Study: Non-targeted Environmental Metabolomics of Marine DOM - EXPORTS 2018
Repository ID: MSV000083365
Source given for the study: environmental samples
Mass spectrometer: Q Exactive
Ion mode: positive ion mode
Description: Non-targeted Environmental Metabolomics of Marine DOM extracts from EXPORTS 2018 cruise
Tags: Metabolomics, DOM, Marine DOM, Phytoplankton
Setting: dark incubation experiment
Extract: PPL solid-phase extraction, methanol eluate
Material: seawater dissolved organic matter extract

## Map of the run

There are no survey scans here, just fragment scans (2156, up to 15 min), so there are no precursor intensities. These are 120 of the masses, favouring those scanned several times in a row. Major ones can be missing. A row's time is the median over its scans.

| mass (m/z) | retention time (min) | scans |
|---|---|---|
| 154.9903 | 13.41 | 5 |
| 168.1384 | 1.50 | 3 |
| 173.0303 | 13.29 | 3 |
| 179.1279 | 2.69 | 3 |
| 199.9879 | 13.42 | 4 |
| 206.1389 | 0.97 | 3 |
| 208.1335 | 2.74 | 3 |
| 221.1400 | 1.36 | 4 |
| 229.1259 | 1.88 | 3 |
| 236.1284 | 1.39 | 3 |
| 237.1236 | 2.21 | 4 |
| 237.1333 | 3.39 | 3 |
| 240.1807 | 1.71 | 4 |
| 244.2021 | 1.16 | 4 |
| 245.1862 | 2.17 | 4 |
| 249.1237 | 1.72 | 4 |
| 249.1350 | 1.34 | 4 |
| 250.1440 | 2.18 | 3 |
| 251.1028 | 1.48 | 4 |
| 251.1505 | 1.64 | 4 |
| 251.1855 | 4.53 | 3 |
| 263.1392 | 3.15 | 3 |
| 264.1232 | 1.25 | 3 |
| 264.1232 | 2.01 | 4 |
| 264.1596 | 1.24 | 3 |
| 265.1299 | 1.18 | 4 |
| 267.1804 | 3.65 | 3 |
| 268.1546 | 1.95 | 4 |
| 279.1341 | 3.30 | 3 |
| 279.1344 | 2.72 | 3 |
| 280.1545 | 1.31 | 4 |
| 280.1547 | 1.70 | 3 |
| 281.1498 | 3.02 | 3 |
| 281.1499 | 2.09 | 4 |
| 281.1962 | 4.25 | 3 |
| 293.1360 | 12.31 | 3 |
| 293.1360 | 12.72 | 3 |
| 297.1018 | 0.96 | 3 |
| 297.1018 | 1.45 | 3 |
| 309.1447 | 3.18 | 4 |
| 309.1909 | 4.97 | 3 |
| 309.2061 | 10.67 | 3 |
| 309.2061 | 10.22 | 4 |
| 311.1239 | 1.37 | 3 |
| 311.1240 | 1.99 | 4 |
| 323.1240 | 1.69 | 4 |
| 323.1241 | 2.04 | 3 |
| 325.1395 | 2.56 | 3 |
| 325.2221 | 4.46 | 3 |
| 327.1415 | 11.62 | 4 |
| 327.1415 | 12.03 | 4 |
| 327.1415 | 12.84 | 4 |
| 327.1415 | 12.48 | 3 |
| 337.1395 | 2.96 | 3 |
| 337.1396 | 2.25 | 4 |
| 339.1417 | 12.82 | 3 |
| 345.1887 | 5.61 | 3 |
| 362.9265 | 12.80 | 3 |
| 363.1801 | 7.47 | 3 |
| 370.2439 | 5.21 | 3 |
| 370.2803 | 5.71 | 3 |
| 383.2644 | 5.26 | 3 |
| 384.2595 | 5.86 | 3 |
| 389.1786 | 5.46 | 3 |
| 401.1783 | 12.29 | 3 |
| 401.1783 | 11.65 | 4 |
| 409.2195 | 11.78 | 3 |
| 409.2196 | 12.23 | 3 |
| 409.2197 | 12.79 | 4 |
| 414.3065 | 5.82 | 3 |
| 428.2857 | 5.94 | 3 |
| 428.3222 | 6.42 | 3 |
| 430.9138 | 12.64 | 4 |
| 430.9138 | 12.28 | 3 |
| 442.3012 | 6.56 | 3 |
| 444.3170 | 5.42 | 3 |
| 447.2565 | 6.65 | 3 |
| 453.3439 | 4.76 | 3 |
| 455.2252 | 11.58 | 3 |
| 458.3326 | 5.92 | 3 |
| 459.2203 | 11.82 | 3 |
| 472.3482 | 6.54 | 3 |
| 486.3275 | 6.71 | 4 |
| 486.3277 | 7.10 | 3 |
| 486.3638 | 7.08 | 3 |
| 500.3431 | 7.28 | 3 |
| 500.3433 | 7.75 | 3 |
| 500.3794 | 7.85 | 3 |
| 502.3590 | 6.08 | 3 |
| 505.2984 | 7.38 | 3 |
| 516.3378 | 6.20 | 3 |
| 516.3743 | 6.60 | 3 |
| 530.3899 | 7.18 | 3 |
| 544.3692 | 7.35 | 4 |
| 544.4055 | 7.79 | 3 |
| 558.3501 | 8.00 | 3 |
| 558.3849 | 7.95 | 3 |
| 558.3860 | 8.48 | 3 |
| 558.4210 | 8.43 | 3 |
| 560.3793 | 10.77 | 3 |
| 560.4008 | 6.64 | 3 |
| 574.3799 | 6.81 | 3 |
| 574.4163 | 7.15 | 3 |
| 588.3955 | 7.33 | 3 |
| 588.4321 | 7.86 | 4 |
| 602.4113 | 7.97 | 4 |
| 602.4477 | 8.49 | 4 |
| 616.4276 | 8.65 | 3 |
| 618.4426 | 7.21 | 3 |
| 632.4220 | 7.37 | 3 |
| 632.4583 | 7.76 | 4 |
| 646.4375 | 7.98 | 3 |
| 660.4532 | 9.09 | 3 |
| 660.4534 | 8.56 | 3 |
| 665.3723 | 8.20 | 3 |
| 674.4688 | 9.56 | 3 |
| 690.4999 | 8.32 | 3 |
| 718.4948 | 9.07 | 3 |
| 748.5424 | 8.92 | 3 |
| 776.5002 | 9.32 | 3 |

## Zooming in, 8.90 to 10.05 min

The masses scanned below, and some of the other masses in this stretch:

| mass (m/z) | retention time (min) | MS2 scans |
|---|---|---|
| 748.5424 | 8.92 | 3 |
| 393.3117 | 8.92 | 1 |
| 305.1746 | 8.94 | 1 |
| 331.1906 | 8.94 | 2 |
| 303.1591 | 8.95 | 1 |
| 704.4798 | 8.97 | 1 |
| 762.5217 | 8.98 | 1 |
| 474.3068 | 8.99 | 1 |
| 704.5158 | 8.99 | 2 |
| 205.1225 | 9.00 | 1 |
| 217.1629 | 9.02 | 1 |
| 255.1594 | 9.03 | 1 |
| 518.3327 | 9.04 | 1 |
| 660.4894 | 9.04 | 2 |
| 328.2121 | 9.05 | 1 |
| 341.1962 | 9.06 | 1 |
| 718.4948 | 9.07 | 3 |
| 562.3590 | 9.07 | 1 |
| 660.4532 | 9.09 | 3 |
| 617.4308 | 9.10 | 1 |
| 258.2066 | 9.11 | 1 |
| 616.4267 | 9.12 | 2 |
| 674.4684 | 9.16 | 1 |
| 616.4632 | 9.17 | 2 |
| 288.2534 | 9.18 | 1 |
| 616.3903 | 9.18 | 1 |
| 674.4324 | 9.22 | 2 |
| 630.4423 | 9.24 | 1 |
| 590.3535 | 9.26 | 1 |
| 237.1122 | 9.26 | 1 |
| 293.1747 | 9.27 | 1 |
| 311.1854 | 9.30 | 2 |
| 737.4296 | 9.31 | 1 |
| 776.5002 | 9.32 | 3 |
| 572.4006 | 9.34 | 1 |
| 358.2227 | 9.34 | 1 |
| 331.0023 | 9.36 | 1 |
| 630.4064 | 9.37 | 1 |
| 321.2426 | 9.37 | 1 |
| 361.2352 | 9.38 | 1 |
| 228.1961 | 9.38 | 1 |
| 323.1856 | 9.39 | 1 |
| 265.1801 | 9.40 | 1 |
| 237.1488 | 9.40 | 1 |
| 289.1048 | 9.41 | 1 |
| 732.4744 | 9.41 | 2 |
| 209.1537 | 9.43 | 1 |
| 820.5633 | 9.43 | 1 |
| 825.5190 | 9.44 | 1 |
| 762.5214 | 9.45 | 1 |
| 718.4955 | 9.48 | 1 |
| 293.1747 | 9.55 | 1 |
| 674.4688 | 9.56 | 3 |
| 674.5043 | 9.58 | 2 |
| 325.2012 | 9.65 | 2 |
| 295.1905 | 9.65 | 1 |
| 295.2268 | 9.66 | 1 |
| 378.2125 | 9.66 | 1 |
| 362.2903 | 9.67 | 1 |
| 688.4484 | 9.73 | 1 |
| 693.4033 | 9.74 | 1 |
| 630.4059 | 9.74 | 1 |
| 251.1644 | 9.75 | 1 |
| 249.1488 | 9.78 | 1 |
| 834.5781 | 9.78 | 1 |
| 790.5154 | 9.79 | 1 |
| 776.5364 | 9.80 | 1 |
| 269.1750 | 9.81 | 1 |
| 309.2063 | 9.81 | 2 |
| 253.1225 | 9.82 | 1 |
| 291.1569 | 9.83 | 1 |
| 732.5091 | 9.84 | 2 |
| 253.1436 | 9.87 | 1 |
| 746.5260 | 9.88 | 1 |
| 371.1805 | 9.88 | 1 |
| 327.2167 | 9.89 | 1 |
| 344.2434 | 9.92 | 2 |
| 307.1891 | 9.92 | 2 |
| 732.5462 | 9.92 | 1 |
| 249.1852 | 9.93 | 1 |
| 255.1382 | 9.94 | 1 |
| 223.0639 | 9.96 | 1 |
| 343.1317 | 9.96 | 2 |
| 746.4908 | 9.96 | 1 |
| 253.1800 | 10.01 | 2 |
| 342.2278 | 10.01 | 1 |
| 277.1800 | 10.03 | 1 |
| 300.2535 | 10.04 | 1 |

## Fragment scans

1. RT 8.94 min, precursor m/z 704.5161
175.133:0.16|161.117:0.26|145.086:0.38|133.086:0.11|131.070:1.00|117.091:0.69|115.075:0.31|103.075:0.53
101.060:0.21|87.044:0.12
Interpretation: Ion formula probably C34H74NO13+. (p = 0.80).
Annotated peaks:
  87.044 C4H7O2+
  101.060 C5H9O2+
  103.075 C5H11O2+
  115.075 C6H11O2+
  117.091 C6H13O2+
  131.070 C6H11O3+
  133.086 C6H13O3+
  145.086 C7H13O3+
  161.117 C8H17O3+
  175.133 C9H19O3+

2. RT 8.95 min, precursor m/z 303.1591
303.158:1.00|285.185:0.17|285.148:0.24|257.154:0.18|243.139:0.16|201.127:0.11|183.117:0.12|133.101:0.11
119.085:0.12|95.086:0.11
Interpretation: Composition C18H23O4+; not identified further. (p = 1.00).
Annotated peaks:
  95.086 C7H11+
  119.085 C9H11+ loss of C9H12O4
  133.101 C10H13+ loss of C8H10O4
  183.117 C14H15+ loss of C4H8O4
  201.127 C14H17O+ loss of C4H6O3
  243.139 C16H19O2+ loss of C2H4O2
  257.154 C17H21O2+ loss of CH2O2
  285.148 C18H21O3+ loss of H2O
  303.158 C18H23O4+ (precursor)

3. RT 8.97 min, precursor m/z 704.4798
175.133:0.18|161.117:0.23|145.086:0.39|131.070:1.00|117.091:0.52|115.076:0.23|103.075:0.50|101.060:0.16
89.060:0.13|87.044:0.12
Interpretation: Ranked ion formulas (unconfirmed): C33H70NO14+, score 0.32. By mass alone: 161.117 C8H17O3+, 145.086 C7H13O3+, 131.070 C6H11O3+, 117.091 C6H13O2+, 115.076 C6H11O2+, 103.075 C5H11O2+, 101.060 C5H9O2+, 89.060 C4H9O2+, 87.044 C4H7O2+.

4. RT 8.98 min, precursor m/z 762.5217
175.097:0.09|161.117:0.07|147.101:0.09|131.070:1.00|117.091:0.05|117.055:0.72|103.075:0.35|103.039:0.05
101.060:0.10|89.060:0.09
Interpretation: C36H76NO15+; most likely C36H72O15 as [M+NH4]+. No structure assigned. (p = 0.81).
Annotated peaks:
  89.060 C4H9O2+
  101.060 C5H9O2+
  103.039 C4H7O3+
  103.075 C5H11O2+
  117.055 C5H9O3+
  117.091 C6H13O2+
  131.070 C6H11O3+
  147.101 C7H15O3+
  161.117 C8H17O3+
  175.097 C8H15O4+

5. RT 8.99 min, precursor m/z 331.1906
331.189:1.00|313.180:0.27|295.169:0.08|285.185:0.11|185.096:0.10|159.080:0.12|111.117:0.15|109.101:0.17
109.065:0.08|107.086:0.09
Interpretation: Composition C20H27O4+; not identified further. (p = 1.00).
Annotated peaks:
  107.086 C8H11+
  109.065 C7H9O+
  109.101 C8H13+
  111.117 C8H15+
  159.080 C11H11O+ loss of C9H16O3
  185.096 C13H13O+ loss of C7H14O3
  285.185 C19H25O2+ loss of CH2O2
  295.169 C20H23O2+ loss of 2 H2O
  313.180 C20H25O3+ loss of H2O
  331.189 C20H27O4+ (precursor)

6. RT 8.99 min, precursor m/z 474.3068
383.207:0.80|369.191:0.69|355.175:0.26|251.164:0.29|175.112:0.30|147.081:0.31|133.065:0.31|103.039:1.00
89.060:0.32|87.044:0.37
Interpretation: C24H44NO8+; most likely C24H40O8 as [M+NH4]+. No structure assigned. (p = 0.90).
Annotated peaks:
  87.044 C4H7O2+
  89.060 C4H9O2+
  103.039 C4H7O3+
  133.065 C9H9O+
  147.081 C10H11O+
  175.112 C12H15O+
  251.164 C15H23O3+

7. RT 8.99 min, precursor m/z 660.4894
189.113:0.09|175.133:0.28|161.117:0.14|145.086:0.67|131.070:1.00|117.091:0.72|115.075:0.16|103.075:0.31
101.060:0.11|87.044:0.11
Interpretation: C32H70NO12+; most likely C32H66O12 as [M+NH4]+. No structure assigned. (p = 0.90).
Annotated peaks:
  87.044 C4H7O2+
  101.060 C5H9O2+
  103.075 C5H11O2+
  115.075 C6H11O2+
  117.091 C6H13O2+
  131.070 C6H11O3+
  145.086 C7H13O3+
  161.117 C8H17O3+
  175.133 C9H19O3+
  189.113 C9H17O4+

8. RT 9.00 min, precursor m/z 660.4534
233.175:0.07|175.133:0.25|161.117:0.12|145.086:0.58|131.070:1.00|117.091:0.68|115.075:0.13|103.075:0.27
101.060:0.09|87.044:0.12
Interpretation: C31H66NO13+; most likely C31H62O13 as [M+NH4]+. No structure assigned. This scan alone may not settle the call. (p = 0.91).
Annotated peaks:
  87.044 C4H7O2+
  101.060 C5H9O2+
  103.075 C5H11O2+
  115.075 C6H11O2+
  117.091 C6H13O2+
  131.070 C6H11O3+
  145.086 C7H13O3+
  161.117 C8H17O3+
  175.133 C9H19O3+
  233.175 C12H25O4+

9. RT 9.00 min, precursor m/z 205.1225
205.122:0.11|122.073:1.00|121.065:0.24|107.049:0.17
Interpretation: Composition C13H17O2+; not identified further. (p = 1.00).
Annotated peaks:
  107.049 C7H7O+ loss of C6H10O
  121.065 C8H9O+ loss of C5H8O
  122.073 C8H10O+•
  205.122 C13H17O2+ (precursor)

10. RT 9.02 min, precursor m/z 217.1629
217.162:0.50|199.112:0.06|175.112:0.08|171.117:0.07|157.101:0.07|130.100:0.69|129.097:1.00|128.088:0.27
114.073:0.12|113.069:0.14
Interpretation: Ion formula probably C12H25OS+. This spectrum alone may not be enough to confirm it. Much of the strong signal is not assigned to this ion.

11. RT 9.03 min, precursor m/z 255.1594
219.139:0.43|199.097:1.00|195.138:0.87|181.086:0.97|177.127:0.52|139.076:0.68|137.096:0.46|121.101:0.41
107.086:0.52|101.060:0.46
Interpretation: Composition C14H23O4+; not identified further. (p = 0.99).
Annotated peaks:
  101.060 C5H9O2+ loss of C9H14O2
  107.086 C8H11+ loss of C6H12O4
  121.101 C9H13+ loss of C5H10O4
  137.096 C9H13O+ loss of C5H10O3
  139.076 C8H11O2+ loss of C6H12O2
  177.127 C12H17O+ loss of C2H6O3
  181.086 C10H13O3+ loss of C4H10O
  195.138 C12H19O2+ loss of C2H4O2
  199.097 C10H15O4+ loss of C4H8
  219.139 C14H19O2+ loss of 2 H2O

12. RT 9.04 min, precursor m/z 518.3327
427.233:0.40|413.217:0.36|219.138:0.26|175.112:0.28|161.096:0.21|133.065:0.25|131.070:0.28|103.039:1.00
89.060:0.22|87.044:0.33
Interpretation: C26H48NO9+; most likely C26H44O9 as [M+NH4]+. No structure assigned. (p = 0.97).
Annotated peaks:
  87.044 C4H7O2+
  89.060 C4H9O2+
  103.039 C4H7O3+
  131.070 C6H11O3+
  133.065 C9H9O+
  161.096 C11H13O+
  175.112 C12H15O+
  219.138 C14H19O2+

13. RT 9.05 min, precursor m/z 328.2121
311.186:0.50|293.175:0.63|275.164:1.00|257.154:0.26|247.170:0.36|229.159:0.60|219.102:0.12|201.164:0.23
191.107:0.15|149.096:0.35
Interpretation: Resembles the [M+NH4]+ spectrum of Isolactarorufin (CC1(C)CC2C(C1)C(C)(O)C13CC1(COC3=O)C2O, m/z 284.1856); the precursor differs by +C2H4O. Formula C17H26O5, [M+NH4]+. The formula is firmer than the structure.
Annotated peaks:
  149.096 C10H13O+ loss of C7H17NO4
  229.159 C16H21O+
  247.170 C16H23O2+
  257.154 C17H21O2+
  275.164 C17H23O3+ loss of 2 H2O + NH3
  293.175 C17H25O4+ loss of H2O + NH3
  311.186 C17H27O5+ loss of NH3

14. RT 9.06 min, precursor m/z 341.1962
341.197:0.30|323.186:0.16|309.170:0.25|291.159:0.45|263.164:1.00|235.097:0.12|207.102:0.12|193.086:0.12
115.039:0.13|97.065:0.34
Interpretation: Composition C18H29O6+; not identified further. (p = 0.99).
Annotated peaks:
  97.065 C6H9O+
  115.039 C5H7O3+
  193.086 C11H13O3+ loss of C7H16O3
  207.102 C12H15O3+ loss of C6H14O3
  263.164 C16H23O3+ loss of C2H6O3
  291.159 C17H23O4+
  309.170 C17H25O5+ loss of CH4O
  323.186 C18H27O5+ loss of H2O
  341.197 C18H29O6+ (precursor)

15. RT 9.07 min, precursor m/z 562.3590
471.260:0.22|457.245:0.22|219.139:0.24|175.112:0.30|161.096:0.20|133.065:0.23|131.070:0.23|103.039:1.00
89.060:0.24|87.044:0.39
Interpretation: C28H52NO10+; most likely C28H48O10 as [M+NH4]+. No structure assigned. (p = 0.95).
Annotated peaks:
  87.044 C4H7O2+
  89.060 C4H9O2+
  103.039 C4H7O3+
  131.070 C6H11O3+
  133.065 C9H9O+
  161.096 C11H13O+
  175.112 C12H15O+
  219.139 C14H19O2+

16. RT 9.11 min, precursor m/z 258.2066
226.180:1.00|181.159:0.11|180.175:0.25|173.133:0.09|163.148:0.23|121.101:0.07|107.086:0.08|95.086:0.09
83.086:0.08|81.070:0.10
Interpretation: C14H28NO3+; most likely C14H27NO3 as [M+H]+. No structure assigned. (p = 0.99). Likely class: Fatty Acyls.
Structure candidates for C14H27NO3 [M+H]+, most likely first:
  9% COC(=O)CCCCCCCCCCCC(N)=O (in silico)
  3% 14-amino-14-oxotetradecanoic acid, NC(=O)CCCCCCCCCCCCC(=O)O (in silico)
  88% none of these
Annotated peaks:
  81.070 C6H9+ loss of C8H19NO3
  83.086 C6H11+ loss of C8H17NO3
  95.086 C7H11+ loss of C7H17NO3
  107.086 C8H11+
  121.101 C9H13+
  163.148 C12H19+
  173.133 C13H17+
  180.175 C12H22N+ loss of C2H6O3
  181.159 C12H21O+ loss of C2H7NO2
  226.180 C13H24NO2+ loss of CH4O

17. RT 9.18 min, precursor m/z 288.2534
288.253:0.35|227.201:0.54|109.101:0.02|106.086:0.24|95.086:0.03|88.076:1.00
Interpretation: [M+H]+, C16H33NO3, C(CO)N(CCO)C(=O)CCCCCCCCCCC, Lauryl diethanolamide [level 2] Branching and double-bond position are not determined by this spectrum.
Annotated peaks:
  88.076 C4H10NO+
  95.086 C7H11+
  106.086 C4H12NO2+ loss of C12H22O
  109.101 C8H13+
  227.201 C14H27O2+ loss of C2H7NO
  288.253 C16H34NO3+ (precursor)

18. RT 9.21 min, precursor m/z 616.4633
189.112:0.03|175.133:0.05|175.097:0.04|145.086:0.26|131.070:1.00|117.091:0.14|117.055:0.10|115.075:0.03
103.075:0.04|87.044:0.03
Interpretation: [M+NH4]+ of C30H62O11; best candidate, uncertain: PPG (10), CC(O)COC(C)COC(C)COC(C)COC(C)COC(C)COC(C)COC(C)COC(C)COC(C)CO. (p = 0.53).
Structure candidates for C30H62O11 [M+NH4]+, most likely first:
  53% PPG (10), CC(O)COC(C)COC(C)COC(C)COC(C)COC(C)COC(C)COC(C)COC(C)COC(C)CO
  47% none of these
Annotated peaks:
  103.075 C5H11O2+
  117.055 C5H9O3+
  117.091 C6H13O2+
  131.070 C6H11O3+
  145.086 C7H13O3+
  175.133 C9H19O3+

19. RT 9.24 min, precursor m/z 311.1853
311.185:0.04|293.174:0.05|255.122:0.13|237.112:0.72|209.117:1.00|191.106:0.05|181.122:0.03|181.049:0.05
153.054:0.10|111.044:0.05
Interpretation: C17H27O5+; most likely C17H26O5 as [M+H]+. No structure assigned. (p = 0.83).
Annotated peaks:
  111.044 C6H7O2+
  153.054 C8H9O3+ loss of C9H18O2
  181.049 C9H9O4+ loss of C8H18O
  191.106 C12H15O2+ loss of C5H12O3
  209.117 C12H17O3+ loss of C5H10O2
  237.112 C13H17O4+ loss of C4H10O
  255.122 C13H19O5+ loss of C4H8
  293.174 C17H25O4+ loss of H2O
  311.185 C17H27O5+ (precursor)

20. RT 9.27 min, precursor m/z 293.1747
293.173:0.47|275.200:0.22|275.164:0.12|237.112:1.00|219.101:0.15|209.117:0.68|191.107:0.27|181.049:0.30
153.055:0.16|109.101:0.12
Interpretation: Appears at about the same time as scan 19, and the two masses fit one molecule, C17H26O5, as [M+H]+ there and [M+H-H2O]+ here. That would make the ion C17H25O4+.
Annotated peaks:
  109.101 C8H13+ loss of C9H12O4
  153.055 C8H9O3+ loss of C9H16O
  181.049 C9H9O4+ loss of C8H16
  191.107 C12H15O2+ loss of C5H10O2
  209.117 C12H17O3+ loss of C5H8O
  219.101 C13H15O3+ loss of C4H10O
  237.112 C13H17O4+ loss of C4H8
  275.164 C17H23O3+ loss of H2O
  293.173 C17H25O4+ (precursor)

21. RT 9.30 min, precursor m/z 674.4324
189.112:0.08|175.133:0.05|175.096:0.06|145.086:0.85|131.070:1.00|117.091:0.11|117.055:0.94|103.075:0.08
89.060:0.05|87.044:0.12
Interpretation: Ranked ion formulas (unconfirmed): C31H64NO14+, score 0.50. Top candidate: [M+NH4]+ of C31H60O14. Assuming C31H64NO14+: fragment formulas: 189.112 C9H17O4+, 175.133 C9H19O3+, 175.096 C8H15O4+, 145.086 C7H13O3+, 131.070 C6H11O3+, 117.091 C6H13O2+, 117.055 C5H9O3+, 103.075 C5H11O2+, 89.060 C4H9O2+, 87.044 C4H7O2+.

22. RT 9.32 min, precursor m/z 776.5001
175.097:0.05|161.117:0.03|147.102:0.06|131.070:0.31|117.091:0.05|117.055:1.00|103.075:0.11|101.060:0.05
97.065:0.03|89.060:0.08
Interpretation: By mass alone: 147.102 C7H15O3+, 131.070 C6H11O3+, 117.055 C5H9O3+, 103.075 C5H11O2+, 101.060 C5H9O2+, 89.060 C4H9O2+.

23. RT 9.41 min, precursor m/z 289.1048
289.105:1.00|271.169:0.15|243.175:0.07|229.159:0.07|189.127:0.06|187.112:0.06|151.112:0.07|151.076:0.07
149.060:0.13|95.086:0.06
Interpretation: By mass alone: 151.112 C10H15O+, 151.076 C9H11O2+, 95.086 C7H11+.

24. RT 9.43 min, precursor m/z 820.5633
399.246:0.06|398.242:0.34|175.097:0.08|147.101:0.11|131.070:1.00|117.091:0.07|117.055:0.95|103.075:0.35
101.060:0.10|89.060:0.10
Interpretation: By mass alone: 147.101 C7H15O3+, 131.070 C6H11O3+, 117.091 C6H13O2+, 117.055 C5H9O3+, 103.075 C5H11O2+, 101.060 C5H9O2+, 89.060 C4H9O2+.

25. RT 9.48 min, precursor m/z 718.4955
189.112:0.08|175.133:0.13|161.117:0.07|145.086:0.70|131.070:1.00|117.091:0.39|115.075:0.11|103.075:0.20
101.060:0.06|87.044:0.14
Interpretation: Ranked ion formulas (unconfirmed): C34H72NO14+, score 0.28. By mass alone: 161.117 C8H17O3+, 145.086 C7H13O3+, 131.070 C6H11O3+, 117.091 C6H13O2+, 115.075 C6H11O2+, 103.075 C5H11O2+, 101.060 C5H9O2+, 87.044 C4H7O2+.

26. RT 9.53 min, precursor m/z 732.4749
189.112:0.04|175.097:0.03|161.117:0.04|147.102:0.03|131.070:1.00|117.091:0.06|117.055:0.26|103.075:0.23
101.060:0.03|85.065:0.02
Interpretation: Ranked ion formulas (unconfirmed): C34H70NO15+, score 0.59; C45H67NO5P+, score 0.09. Top candidate: [M+NH4]+ of C34H66O15. Assuming C34H70NO15+: assigned product ions: 189.112 C9H17O4+, 131.070 C6H11O3+, 117.091 C6H13O2+, 117.055 C5H9O3+, 103.075 C5H11O2+.

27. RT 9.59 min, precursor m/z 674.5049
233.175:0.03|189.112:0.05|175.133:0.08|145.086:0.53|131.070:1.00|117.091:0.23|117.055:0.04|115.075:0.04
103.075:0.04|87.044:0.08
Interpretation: [M+NH4]+ of C33H68O12; best candidate, uncertain: PPG (11), CC(O)COC(C)COC(C)COC(C)COC(C)COC(C)COC(C)COC(C)COC(C)COC(C)COC(C)CO. (p = 0.69).
Structure candidates for C33H68O12 [M+NH4]+, most likely first:
  69% PPG (11), CC(O)COC(C)COC(C)COC(C)COC(C)COC(C)COC(C)COC(C)COC(C)COC(C)COC(C)CO
  31% none of these
Annotated peaks:
  87.044 C4H7O2+
  103.075 C5H11O2+
  115.075 C6H11O2+
  117.091 C6H13O2+
  131.070 C6H11O3+
  145.086 C7H13O3+
  175.133 C9H19O3+
  189.112 C9H17O4+

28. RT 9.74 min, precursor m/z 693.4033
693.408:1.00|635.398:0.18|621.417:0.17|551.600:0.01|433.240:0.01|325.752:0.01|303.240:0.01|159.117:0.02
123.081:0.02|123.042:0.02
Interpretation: By mass alone: 159.117 C12H15+, 123.081 C8H11O+.

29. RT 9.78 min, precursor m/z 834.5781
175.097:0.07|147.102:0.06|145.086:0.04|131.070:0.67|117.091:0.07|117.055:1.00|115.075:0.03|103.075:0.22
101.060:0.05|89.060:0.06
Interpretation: By mass alone: 147.102 C7H15O3+, 131.070 C6H11O3+, 117.091 C6H13O2+, 117.055 C5H9O3+, 103.075 C5H11O2+, 89.060 C4H9O2+.

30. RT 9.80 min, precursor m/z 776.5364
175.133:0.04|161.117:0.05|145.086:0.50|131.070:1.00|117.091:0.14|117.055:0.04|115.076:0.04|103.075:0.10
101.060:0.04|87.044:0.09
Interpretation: By mass alone: 145.086 C7H13O3+, 131.070 C6H11O3+, 117.091 C6H13O2+, 103.075 C5H11O2+, 87.044 C4H7O2+.

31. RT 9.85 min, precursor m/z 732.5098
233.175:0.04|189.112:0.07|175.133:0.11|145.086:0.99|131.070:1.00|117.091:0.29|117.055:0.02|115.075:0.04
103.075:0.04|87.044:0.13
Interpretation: Ranked ion formulas (unconfirmed): C35H74NO14+, score 0.23. By mass alone: 145.086 C7H13O3+, 131.070 C6H11O3+, 117.091 C6H13O2+, 87.044 C4H7O2+.

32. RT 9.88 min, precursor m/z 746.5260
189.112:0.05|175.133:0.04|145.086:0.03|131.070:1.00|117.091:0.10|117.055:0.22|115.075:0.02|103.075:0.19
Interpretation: C36H76NO14+; most likely C36H72O14 as [M+NH4]+. No structure assigned. (p = 0.73).
Structure candidates for C36H72O14 [M+NH4]+, most likely first:
  10% CC(O)COC(C)COC(C)COC(C)COC(C)COC(C)COC(C)COC(C)COC(C)COC(C)COC(C)COC(C)C(=O)O (in silico)
  5% CC(O)COC(C)COC(C)COC(C)COC(C)COC(C)COC(C)COC(C)COC(C)COC(C)COC(C)COCCC(=O)O
  85% none of these
Annotated peaks:
  103.075 C5H11O2+
  117.055 C5H9O3+
  117.091 C6H13O2+
  131.070 C6H11O3+
  189.112 C9H17O4+

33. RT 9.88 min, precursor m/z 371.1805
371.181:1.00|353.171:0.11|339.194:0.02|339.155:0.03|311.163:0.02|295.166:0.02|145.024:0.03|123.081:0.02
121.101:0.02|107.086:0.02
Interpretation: Ranked ion formulas (unconfirmed): C17H27N2O7+, score 0.41. Neutral losses: H2O to 353.171, CH4O to 339.155. By mass alone: 123.081 C8H11O+, 121.101 C9H13+, 107.086 C8H11+.

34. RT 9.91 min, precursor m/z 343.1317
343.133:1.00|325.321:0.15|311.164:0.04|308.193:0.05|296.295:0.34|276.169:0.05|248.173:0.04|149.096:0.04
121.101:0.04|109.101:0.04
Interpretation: By mass alone: 149.096 C10H13O+, 121.101 C9H13+, 109.101 C8H13+.

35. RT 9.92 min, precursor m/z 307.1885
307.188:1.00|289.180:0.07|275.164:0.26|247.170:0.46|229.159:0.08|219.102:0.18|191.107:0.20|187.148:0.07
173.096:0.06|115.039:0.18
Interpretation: Ion formula probably C16H28NaO4+. This scan alone may not settle the call.

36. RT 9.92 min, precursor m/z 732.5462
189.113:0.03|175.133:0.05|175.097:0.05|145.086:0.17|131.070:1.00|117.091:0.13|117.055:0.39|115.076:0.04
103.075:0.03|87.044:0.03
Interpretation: [M+NH4]+ of C36H74O13; best candidate, uncertain: PPG (12), CC(O)COC(C)COC(C)COC(C)COC(C)COC(C)COC(C)COC(C)COC(C)COC(C)COC(C)COC(C)CO. (p = 0.67).
Structure candidates for C36H74O13 [M+NH4]+, most likely first:
  67% PPG (12), CC(O)COC(C)COC(C)COC(C)COC(C)COC(C)COC(C)COC(C)COC(C)COC(C)COC(C)COC(C)CO
  33% none of these
Annotated peaks:
  117.055 C5H9O3+
  117.091 C6H13O2+
  131.070 C6H11O3+
  145.086 C7H13O3+
  175.097 C8H15O4+
  175.133 C9H19O3+

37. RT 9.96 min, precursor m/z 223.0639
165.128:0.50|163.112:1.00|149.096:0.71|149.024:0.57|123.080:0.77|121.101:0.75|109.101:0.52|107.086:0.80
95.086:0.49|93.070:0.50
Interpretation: By mass alone: 107.086 C8H11+, 95.086 C7H11+, 93.070 C7H9+.

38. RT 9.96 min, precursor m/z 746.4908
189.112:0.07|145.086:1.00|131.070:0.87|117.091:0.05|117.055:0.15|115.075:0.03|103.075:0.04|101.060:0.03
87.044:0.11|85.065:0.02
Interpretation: By mass alone: 145.086 C7H13O3+, 131.070 C6H11O3+, 117.091 C6H13O2+, 117.055 C5H9O3+, 87.044 C4H7O2+.

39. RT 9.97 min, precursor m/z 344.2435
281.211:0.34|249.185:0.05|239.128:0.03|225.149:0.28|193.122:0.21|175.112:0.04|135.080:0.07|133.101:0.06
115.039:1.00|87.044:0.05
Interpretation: Ion formula probably C18H34NO5+. (p = 0.55).
Annotated peaks:
  87.044 C4H7O2+
  115.039 C5H7O3+
  133.101 C10H13+
  135.080 C9H11O+
  225.149 C13H21O3+ loss of C5H13NO2
  249.185 C16H25O2+
  281.211 C17H29O3+ loss of CH5NO2

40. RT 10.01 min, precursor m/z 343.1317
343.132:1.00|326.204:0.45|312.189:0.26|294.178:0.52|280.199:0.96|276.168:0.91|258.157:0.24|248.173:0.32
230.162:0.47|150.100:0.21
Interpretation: No annotation.

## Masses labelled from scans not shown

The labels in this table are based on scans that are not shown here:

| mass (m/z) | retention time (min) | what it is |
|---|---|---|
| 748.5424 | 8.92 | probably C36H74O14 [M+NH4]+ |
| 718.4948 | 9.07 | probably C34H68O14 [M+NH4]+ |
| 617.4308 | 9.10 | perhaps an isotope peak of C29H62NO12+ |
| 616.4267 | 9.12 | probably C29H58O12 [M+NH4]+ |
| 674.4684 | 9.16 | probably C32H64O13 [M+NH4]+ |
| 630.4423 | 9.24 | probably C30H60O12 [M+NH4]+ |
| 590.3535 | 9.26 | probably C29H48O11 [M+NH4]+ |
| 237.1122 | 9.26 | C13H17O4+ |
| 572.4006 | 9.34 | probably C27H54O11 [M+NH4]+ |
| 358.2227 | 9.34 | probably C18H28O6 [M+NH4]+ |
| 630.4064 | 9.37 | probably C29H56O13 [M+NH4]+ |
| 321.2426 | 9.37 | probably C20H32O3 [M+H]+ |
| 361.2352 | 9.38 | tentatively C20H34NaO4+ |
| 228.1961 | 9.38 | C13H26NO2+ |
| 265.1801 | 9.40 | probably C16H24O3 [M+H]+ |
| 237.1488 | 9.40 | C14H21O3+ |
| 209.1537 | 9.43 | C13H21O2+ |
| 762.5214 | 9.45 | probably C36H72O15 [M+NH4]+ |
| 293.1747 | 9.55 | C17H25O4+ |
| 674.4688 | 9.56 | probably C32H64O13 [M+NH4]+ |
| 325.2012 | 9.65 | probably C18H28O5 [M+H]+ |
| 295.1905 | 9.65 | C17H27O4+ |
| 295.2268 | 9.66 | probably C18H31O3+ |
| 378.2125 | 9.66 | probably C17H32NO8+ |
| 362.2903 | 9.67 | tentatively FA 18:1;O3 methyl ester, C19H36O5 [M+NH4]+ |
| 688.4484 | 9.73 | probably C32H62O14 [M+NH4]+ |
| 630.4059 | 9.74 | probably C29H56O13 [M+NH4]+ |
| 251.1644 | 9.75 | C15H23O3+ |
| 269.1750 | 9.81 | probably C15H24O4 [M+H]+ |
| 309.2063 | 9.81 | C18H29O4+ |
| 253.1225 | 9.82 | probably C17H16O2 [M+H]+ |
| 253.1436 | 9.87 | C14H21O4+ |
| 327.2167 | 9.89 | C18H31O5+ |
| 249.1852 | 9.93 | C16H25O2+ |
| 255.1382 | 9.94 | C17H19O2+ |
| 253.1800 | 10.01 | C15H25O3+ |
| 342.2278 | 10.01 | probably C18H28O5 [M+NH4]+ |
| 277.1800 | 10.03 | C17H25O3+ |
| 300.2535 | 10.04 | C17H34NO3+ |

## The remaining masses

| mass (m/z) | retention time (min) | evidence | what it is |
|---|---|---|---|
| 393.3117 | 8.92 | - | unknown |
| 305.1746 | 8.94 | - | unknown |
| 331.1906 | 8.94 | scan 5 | C20H27O4+ |
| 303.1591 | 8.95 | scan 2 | C18H23O4+ |
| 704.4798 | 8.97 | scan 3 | unknown |
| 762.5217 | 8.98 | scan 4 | probably C36H72O15 [M+NH4]+ |
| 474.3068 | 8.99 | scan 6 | probably C24H40O8 [M+NH4]+ |
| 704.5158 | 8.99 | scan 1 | tentatively C34H74NO13+ |
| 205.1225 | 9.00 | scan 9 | C13H17O2+ |
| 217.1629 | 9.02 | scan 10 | tentatively C12H25OS+ (the spectrum may be mixed) |
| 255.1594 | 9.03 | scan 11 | C14H23O4+ |
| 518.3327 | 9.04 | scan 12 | probably C26H44O9 [M+NH4]+ |
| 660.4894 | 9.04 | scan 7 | probably C32H66O12 [M+NH4]+ |
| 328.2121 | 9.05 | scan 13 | probably C17H26O5 [M+NH4]+ |
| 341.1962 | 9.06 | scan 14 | C18H29O6+ |
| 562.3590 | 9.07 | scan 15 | probably C28H48O10 [M+NH4]+ |
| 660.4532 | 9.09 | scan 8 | probably C31H62O13 [M+NH4]+ |
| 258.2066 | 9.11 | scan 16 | probably C14H27NO3 [M+H]+ |
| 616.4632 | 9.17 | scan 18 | tentatively PPG (10), C30H62O11 [M+NH4]+, usually a lab contaminant |
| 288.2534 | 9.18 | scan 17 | putatively Lauryl diethanolamide or an isomer, C16H33NO3 [M+H]+, usually a lab contaminant |
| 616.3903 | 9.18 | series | probably an ethoxylated polymer, one of a series with steps of C2H4O |
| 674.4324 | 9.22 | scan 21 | unknown |
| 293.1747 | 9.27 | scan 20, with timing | probably [M+H-H2O]+ of the molecule that gives 311.1854 (C17H26O5) |
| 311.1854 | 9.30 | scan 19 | probably C17H26O5 [M+H]+ |
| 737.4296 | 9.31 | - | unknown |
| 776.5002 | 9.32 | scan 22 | unknown |
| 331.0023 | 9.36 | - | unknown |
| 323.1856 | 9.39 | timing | probably [M+H-H2O]+ of the molecule that gives 358.2227 (C18H28O6) |
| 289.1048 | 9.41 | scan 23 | unknown |
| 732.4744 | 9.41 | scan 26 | unknown |
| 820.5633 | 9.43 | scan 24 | unknown |
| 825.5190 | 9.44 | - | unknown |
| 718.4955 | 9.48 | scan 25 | unknown |
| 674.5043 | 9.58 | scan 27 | tentatively PPG (11), C33H68O12 [M+NH4]+, usually a lab contaminant |
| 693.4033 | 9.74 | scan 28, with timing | probably [M+Na]+ of the molecule that gives 688.4484 (C32H62O14) |
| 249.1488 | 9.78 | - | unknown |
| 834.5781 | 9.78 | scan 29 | unknown |
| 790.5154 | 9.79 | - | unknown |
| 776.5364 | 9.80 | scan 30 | unknown |
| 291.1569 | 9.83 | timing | probably [M+Na]+ of the molecule that gives 269.1750 (C15H24O4) |
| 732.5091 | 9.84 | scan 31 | unknown |
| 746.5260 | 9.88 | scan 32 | probably C36H72O14 [M+NH4]+ |
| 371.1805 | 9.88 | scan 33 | unknown |
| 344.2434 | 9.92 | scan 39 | tentatively C18H34NO5+ |
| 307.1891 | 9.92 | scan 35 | tentatively C16H28NaO4+ |
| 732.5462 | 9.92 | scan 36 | tentatively PPG (12), C36H74O13 [M+NH4]+, usually a lab contaminant |
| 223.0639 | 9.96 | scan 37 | unknown |
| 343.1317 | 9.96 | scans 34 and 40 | unknown |
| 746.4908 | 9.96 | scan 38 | unknown |

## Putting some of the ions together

- At 9.30 min, 2 masses probably come from one molecule, C17H26O5: 311.1854 [M+H]+ and 293.1747 [M+H-H2O]+.
- At 9.34 min, 2 masses probably come from one molecule, C18H28O6: 358.2227 [M+NH4]+ and 323.1856 [M+H-H2O]+.
- At 9.73 min, 2 masses probably come from one molecule, C32H62O14: 688.4484 [M+NH4]+ and 693.4033 [M+Na]+.
- At 9.81 min, 2 masses probably come from one molecule, C15H24O4: 269.1750 [M+H]+ and 291.1569 [M+Na]+.